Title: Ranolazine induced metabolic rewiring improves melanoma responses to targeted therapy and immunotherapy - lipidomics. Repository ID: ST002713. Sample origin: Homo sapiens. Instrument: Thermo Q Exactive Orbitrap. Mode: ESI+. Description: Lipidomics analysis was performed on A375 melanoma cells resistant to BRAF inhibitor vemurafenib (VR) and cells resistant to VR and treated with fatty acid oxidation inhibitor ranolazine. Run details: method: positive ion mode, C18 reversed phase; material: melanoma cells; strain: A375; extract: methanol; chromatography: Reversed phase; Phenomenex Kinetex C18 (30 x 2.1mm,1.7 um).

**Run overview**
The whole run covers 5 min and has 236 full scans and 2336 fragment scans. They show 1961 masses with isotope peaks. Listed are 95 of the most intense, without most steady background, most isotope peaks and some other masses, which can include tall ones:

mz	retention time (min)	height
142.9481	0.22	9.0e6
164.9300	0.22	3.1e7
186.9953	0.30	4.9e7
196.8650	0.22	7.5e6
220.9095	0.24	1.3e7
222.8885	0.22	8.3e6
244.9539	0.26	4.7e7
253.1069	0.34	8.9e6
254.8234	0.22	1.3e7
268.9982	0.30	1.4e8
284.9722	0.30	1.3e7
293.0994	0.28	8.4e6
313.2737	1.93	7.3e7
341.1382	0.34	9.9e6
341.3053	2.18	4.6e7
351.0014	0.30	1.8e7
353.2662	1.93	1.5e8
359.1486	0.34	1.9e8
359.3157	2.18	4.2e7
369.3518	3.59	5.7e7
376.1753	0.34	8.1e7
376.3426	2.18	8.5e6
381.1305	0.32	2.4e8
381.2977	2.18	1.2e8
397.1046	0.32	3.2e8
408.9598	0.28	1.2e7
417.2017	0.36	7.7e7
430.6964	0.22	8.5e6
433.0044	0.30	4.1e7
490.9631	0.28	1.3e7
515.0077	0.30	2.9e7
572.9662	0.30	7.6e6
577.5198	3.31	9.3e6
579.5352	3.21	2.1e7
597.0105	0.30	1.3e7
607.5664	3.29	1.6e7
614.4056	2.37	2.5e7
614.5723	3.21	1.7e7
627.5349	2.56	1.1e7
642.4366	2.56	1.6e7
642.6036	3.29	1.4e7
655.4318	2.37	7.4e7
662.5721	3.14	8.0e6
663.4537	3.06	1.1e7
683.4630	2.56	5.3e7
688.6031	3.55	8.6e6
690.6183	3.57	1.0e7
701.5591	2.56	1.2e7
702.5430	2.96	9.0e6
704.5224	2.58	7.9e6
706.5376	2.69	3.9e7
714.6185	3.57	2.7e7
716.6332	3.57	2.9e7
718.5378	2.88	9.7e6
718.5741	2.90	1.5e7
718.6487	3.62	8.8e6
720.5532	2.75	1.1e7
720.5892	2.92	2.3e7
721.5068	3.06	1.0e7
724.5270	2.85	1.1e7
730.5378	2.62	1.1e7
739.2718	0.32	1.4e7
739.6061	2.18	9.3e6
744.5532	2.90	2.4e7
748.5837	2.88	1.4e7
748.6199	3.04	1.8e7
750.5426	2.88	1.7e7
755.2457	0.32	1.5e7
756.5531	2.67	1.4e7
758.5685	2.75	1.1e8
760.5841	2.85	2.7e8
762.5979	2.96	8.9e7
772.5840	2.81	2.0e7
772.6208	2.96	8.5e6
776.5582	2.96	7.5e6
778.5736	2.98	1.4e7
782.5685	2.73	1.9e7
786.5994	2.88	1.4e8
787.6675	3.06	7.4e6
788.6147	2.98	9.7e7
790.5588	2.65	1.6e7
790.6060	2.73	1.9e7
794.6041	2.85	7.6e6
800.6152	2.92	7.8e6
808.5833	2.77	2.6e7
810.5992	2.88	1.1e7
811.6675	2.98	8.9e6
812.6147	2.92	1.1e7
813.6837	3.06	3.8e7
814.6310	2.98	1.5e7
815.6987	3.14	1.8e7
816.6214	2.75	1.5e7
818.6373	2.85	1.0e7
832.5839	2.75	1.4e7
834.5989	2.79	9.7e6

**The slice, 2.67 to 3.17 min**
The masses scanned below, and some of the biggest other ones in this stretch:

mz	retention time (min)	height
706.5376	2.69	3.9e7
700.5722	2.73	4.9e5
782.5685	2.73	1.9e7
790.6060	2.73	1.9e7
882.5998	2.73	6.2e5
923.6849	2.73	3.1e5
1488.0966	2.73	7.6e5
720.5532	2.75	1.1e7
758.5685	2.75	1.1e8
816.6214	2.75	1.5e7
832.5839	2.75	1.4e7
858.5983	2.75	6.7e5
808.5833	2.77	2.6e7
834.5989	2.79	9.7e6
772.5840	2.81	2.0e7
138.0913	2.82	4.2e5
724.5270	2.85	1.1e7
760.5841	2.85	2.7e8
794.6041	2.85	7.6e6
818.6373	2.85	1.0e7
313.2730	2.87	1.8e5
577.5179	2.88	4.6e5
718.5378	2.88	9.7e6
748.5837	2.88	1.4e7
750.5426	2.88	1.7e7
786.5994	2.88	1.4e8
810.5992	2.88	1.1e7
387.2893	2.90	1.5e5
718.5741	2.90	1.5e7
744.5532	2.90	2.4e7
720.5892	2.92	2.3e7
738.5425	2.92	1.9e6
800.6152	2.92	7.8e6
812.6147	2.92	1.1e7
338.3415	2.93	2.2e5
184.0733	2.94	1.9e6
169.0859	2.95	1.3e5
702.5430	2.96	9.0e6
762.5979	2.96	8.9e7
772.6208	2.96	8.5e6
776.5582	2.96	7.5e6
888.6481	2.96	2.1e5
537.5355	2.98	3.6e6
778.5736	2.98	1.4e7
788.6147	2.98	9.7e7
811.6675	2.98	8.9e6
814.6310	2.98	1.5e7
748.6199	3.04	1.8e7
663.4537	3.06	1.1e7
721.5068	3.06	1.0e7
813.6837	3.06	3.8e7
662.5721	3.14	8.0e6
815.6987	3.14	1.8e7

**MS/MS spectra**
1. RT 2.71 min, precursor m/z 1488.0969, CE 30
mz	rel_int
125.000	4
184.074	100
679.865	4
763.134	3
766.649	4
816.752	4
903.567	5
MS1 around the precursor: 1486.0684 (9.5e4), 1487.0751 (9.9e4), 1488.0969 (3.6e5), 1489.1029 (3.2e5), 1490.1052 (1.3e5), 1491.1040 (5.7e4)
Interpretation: Best ion formula, uncertain: C82H157N2O16P2+.
Assigned peaks: 125.000 C2H6O4P+; 184.074 C5H15NO4P+

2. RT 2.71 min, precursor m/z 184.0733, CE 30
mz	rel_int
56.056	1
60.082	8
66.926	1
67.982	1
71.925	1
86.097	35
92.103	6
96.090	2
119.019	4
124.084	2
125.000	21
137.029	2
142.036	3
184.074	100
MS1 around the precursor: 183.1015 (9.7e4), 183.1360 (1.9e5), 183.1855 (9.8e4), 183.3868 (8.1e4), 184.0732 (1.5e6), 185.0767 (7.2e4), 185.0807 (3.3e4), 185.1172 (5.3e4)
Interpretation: The ion is C5H15NO4P+. May be an in-source fragment. Confidence 1.00.
Assigned peaks: 60.082 C3H10N+; 86.097 C5H12N+ (H3PO4 lost); 125.000 C2H6O4P+ (C3H9N lost); 184.074 C5H15NO4P+ precursor

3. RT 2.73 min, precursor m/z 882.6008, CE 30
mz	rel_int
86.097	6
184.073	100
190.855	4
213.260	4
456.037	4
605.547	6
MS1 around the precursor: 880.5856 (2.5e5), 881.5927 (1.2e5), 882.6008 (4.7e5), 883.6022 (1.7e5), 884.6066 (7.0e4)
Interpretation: PC 44:10, C52H84NO8P, [M+H]+; phosphatidylcholine by its class-specific fragments.
Assigned peaks: 86.097 C5H12N+; 184.073 C5H15NO4P+

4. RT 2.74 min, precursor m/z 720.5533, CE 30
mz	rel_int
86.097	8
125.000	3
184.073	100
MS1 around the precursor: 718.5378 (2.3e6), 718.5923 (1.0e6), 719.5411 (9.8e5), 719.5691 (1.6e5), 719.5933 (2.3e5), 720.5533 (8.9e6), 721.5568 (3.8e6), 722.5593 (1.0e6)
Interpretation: Fragments are those of a phosphatidylcholine. Mass fits PC 31:0, C39H78NO8P, as [M+H]+.
Assigned peaks: 86.097 C5H12N+; 184.073 C5H15NO4P+

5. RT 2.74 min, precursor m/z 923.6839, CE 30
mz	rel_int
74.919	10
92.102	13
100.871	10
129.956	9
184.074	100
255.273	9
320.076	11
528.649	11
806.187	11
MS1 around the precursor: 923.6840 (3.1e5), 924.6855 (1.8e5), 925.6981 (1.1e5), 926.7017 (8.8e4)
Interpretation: Ion C52H96N2O9P+, likely [M+NH4]+ of C52H92NO9P; structure open. Confidence 0.74.
Assigned peaks: 184.074 C5H15NO4P+

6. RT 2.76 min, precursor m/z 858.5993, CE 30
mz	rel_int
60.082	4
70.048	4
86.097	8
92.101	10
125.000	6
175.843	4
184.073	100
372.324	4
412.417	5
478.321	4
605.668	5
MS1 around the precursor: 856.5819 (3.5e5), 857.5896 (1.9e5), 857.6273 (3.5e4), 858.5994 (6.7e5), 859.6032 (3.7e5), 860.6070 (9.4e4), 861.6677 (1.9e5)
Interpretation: [M+H]+ of PC 42:8, C50H84NO8P (rule-based lipid annotation).
Assigned peaks: 60.082 C3H10N+; 86.097 C5H12N+; 125.000 C2H6O4P+; 184.073 C5H15NO4P+; 412.417 C26H54NO2+

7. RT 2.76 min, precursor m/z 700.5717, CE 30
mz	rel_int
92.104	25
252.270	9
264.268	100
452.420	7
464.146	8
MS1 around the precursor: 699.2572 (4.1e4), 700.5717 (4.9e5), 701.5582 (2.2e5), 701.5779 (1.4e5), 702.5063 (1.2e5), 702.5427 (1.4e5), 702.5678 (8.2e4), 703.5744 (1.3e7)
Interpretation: [M+H]+ of HexCer 18:1;O2/16:0, C40H77NO8 (rule-based lipid annotation).
Assigned peaks: 252.270 C17H34N+

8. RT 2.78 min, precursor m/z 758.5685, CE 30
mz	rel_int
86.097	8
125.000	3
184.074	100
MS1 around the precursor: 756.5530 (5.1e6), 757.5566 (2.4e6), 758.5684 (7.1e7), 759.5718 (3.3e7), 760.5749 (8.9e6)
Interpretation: phosphatidylcholine; PC 34:2; C42H80NO8P; [M+H]+.
Assigned peaks: 86.097 C5H12N+; 184.074 C5H15NO4P+

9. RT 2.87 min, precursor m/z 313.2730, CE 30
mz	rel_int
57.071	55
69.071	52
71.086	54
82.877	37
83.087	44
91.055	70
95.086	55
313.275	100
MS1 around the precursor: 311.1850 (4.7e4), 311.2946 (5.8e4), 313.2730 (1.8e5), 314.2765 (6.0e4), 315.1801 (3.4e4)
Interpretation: Probably MG 16:0, C19H38O4, as [M+H-H2O]+. Confidence 0.74.
Assigned peaks: 57.071 C4H9+; 69.071 C5H9+; 71.086 C5H11+; 83.087 C6H11+; 91.055 C7H7+; 95.086 C7H11+; 313.275 C19H37O3+ precursor

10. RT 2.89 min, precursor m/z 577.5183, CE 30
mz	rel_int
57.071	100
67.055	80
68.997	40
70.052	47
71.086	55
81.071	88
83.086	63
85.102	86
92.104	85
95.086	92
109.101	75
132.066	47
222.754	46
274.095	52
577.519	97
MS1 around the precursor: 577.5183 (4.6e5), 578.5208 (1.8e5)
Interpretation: Best ion formula, uncertain: C37H69O4+.
Assigned peaks: 57.071 C4H9+; 67.055 C5H7+; 68.997 C3HO2+; 71.086 C5H11+; 81.071 C6H9+; 83.086 C6H11+; 85.102 C6H13+; 95.086 C7H11+; 109.101 C8H13+; 577.519 C37H69O4+ precursor

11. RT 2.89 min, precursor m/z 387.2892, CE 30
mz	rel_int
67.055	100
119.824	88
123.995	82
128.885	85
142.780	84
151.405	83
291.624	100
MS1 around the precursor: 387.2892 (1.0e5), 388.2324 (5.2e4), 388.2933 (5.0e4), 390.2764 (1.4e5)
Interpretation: Best ion formula, uncertain: C25H39O3+. Much of the strong signal is not assigned to this ion.

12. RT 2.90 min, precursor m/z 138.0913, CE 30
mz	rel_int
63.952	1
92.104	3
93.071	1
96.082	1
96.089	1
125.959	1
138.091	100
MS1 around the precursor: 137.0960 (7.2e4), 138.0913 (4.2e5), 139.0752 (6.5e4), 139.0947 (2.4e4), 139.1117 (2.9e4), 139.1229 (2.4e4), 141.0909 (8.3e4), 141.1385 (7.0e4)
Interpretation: Ion C8H12NO+, likely [M+H]+ of C8H11NO; structure open.

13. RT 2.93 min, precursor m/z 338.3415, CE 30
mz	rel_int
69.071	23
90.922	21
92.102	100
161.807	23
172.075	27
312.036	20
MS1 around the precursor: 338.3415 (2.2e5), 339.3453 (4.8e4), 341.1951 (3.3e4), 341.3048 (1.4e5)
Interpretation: Best ion formula, uncertain: C22H44NO+. A better scan would help confirm this. Much of the strong signal is not assigned to this ion.

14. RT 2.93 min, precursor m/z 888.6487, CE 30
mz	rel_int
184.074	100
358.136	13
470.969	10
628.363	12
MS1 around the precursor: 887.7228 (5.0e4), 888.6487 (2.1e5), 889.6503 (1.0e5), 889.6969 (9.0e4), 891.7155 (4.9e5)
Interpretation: Ion C52H91NO8P+, likely [M+H]+ of C52H90NO8P; structure open. Confidence 0.81. Class: Glycerophospholipids.
Assigned peaks: 184.074 C5H15NO4P+

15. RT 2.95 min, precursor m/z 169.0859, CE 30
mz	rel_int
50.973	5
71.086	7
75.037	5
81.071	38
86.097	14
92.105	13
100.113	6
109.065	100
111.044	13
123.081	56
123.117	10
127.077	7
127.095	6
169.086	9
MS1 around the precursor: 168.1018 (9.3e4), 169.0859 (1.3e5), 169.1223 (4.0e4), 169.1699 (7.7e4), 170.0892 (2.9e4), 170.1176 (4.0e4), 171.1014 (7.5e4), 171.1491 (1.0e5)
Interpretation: Precursor loses CH2O2 to 123.081, C2H4O2 to 109.065. By mass alone: 127.077 C7H11O2+, 109.065 C7H9O+, 81.071 C6H9+, 71.086 C5H11+.

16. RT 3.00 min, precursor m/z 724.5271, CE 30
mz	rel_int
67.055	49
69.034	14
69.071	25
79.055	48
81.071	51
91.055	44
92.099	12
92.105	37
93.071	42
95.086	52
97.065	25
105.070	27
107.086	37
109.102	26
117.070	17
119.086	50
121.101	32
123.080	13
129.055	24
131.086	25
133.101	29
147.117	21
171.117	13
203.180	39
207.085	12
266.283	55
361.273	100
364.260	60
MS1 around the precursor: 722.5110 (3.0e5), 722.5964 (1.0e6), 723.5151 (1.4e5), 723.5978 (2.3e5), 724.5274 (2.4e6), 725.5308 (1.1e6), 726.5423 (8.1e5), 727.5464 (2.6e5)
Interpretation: The ion is C41H75NO7P+. Confidence 1.00.
Assigned peaks: 67.055 C5H7+; 69.034 C4H5O+; 69.071 C5H9+; 79.055 C6H7+; 81.071 C6H9+; 91.055 C7H7+; 93.071 C7H9+; 95.086 C7H11+; 97.065 C6H9O+; 105.070 C8H9+; 107.086 C8H11+; 109.102 C8H13+; 117.070 C9H9+; 119.086 C9H11+; 121.101 C9H13+; 123.080 C8H11O+; 129.055 C6H9O3+; 131.086 C10H11+; 133.101 C10H13+; 171.117 C13H15+; 203.180 C15H23+

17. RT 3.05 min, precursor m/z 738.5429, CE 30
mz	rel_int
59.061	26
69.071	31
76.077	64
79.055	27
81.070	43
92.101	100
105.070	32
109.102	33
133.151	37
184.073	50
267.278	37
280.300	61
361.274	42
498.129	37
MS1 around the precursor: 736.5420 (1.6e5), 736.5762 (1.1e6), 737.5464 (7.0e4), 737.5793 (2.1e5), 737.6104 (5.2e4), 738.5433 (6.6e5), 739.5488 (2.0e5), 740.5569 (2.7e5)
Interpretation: Best ion formula, uncertain: C42H77NO7P+. A better scan would help confirm this.

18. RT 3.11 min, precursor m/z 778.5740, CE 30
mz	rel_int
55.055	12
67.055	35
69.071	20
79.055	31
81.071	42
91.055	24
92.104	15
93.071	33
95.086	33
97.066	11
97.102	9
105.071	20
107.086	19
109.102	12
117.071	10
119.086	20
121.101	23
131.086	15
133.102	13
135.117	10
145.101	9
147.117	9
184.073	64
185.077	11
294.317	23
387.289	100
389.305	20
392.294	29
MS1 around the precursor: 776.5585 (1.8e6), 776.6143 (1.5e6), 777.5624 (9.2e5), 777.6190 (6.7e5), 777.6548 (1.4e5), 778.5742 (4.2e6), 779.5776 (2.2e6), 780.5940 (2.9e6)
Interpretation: The ion is C45H81NO7P+. Confidence 1.00. Class: Glycerophospholipids.
Assigned peaks: 55.055 C4H7+; 67.055 C5H7+; 69.071 C5H9+; 79.055 C6H7+; 81.071 C6H9+; 91.055 C7H7+; 93.071 C7H9+; 95.086 C7H11+; 97.066 C6H9O+; 97.102 C7H13+; 105.071 C8H9+; 107.086 C8H11+; 109.102 C8H13+; 117.071 C9H9+; 119.086 C9H11+; 121.101 C9H13+; 131.086 C10H11+; 133.102 C10H13+; 135.117 C10H15+; 145.101 C11H13+; 147.117 C11H15+; 294.317 C20H40N+; 392.294 C20H43NO4P+

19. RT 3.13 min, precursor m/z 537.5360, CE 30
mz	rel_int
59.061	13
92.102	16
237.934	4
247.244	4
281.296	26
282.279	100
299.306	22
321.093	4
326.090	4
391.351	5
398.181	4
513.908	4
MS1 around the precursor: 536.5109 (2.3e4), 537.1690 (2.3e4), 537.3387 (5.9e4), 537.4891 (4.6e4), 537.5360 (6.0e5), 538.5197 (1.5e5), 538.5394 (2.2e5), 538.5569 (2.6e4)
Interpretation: Best ion formula, uncertain: C34H69N2O2+. A better scan would help confirm this.

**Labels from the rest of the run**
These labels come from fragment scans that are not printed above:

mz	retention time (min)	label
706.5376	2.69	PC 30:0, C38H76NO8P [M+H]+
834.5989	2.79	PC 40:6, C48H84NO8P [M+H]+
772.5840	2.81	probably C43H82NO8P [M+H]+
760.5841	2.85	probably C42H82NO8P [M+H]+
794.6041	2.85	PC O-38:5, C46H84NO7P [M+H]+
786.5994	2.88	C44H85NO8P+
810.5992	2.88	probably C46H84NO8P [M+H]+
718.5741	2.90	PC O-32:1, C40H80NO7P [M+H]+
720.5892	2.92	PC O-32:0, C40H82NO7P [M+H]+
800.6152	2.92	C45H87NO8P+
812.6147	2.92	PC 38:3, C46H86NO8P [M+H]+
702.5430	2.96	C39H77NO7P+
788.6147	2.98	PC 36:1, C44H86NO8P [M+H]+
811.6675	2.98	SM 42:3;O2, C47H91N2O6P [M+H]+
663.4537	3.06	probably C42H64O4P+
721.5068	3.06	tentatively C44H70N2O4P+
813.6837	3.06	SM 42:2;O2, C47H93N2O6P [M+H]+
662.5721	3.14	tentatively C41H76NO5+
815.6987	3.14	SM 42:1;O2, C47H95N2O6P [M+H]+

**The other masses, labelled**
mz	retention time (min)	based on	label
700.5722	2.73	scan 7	HexCer 18:1;O2/16:0, C40H77NO8 [M+H]+
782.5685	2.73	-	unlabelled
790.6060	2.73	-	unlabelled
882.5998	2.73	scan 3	PC 44:10, C52H84NO8P [M+H]+
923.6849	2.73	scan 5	probably C52H92NO9P [M+NH4]+
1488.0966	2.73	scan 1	tentatively C82H157N2O16P2+
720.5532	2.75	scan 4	PC 31:0, C39H78NO8P [M+H]+
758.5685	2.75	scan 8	PC 34:2, C42H80NO8P [M+H]+
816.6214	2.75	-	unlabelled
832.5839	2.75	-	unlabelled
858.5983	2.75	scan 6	PC 42:8, C50H84NO8P [M+H]+
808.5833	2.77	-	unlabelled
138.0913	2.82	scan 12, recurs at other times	probably C8H11NO [M+H]+ (perhaps background, or a peak's tail)
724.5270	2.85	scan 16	C41H75NO7P+
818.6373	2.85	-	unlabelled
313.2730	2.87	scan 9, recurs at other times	likely MG 16:0, C19H38O4 [M+H-H2O]+ (perhaps background, or a peak's tail)
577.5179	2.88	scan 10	tentatively C37H69O4+
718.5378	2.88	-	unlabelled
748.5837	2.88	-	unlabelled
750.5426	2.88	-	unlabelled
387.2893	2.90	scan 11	tentatively C25H39O3+ (the spectrum may be mixed)
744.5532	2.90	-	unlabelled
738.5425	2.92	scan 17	tentatively C42H77NO7P+
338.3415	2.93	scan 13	tentatively C22H44NO+ (the spectrum may be mixed)
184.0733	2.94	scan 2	C5H15NO4P+
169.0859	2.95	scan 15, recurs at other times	unlabelled (perhaps background, or a peak's tail)
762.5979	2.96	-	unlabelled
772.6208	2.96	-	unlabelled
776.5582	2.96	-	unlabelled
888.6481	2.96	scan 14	probably C52H90NO8P [M+H]+
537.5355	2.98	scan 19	tentatively C34H69N2O2+
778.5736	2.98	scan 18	C45H81NO7P+
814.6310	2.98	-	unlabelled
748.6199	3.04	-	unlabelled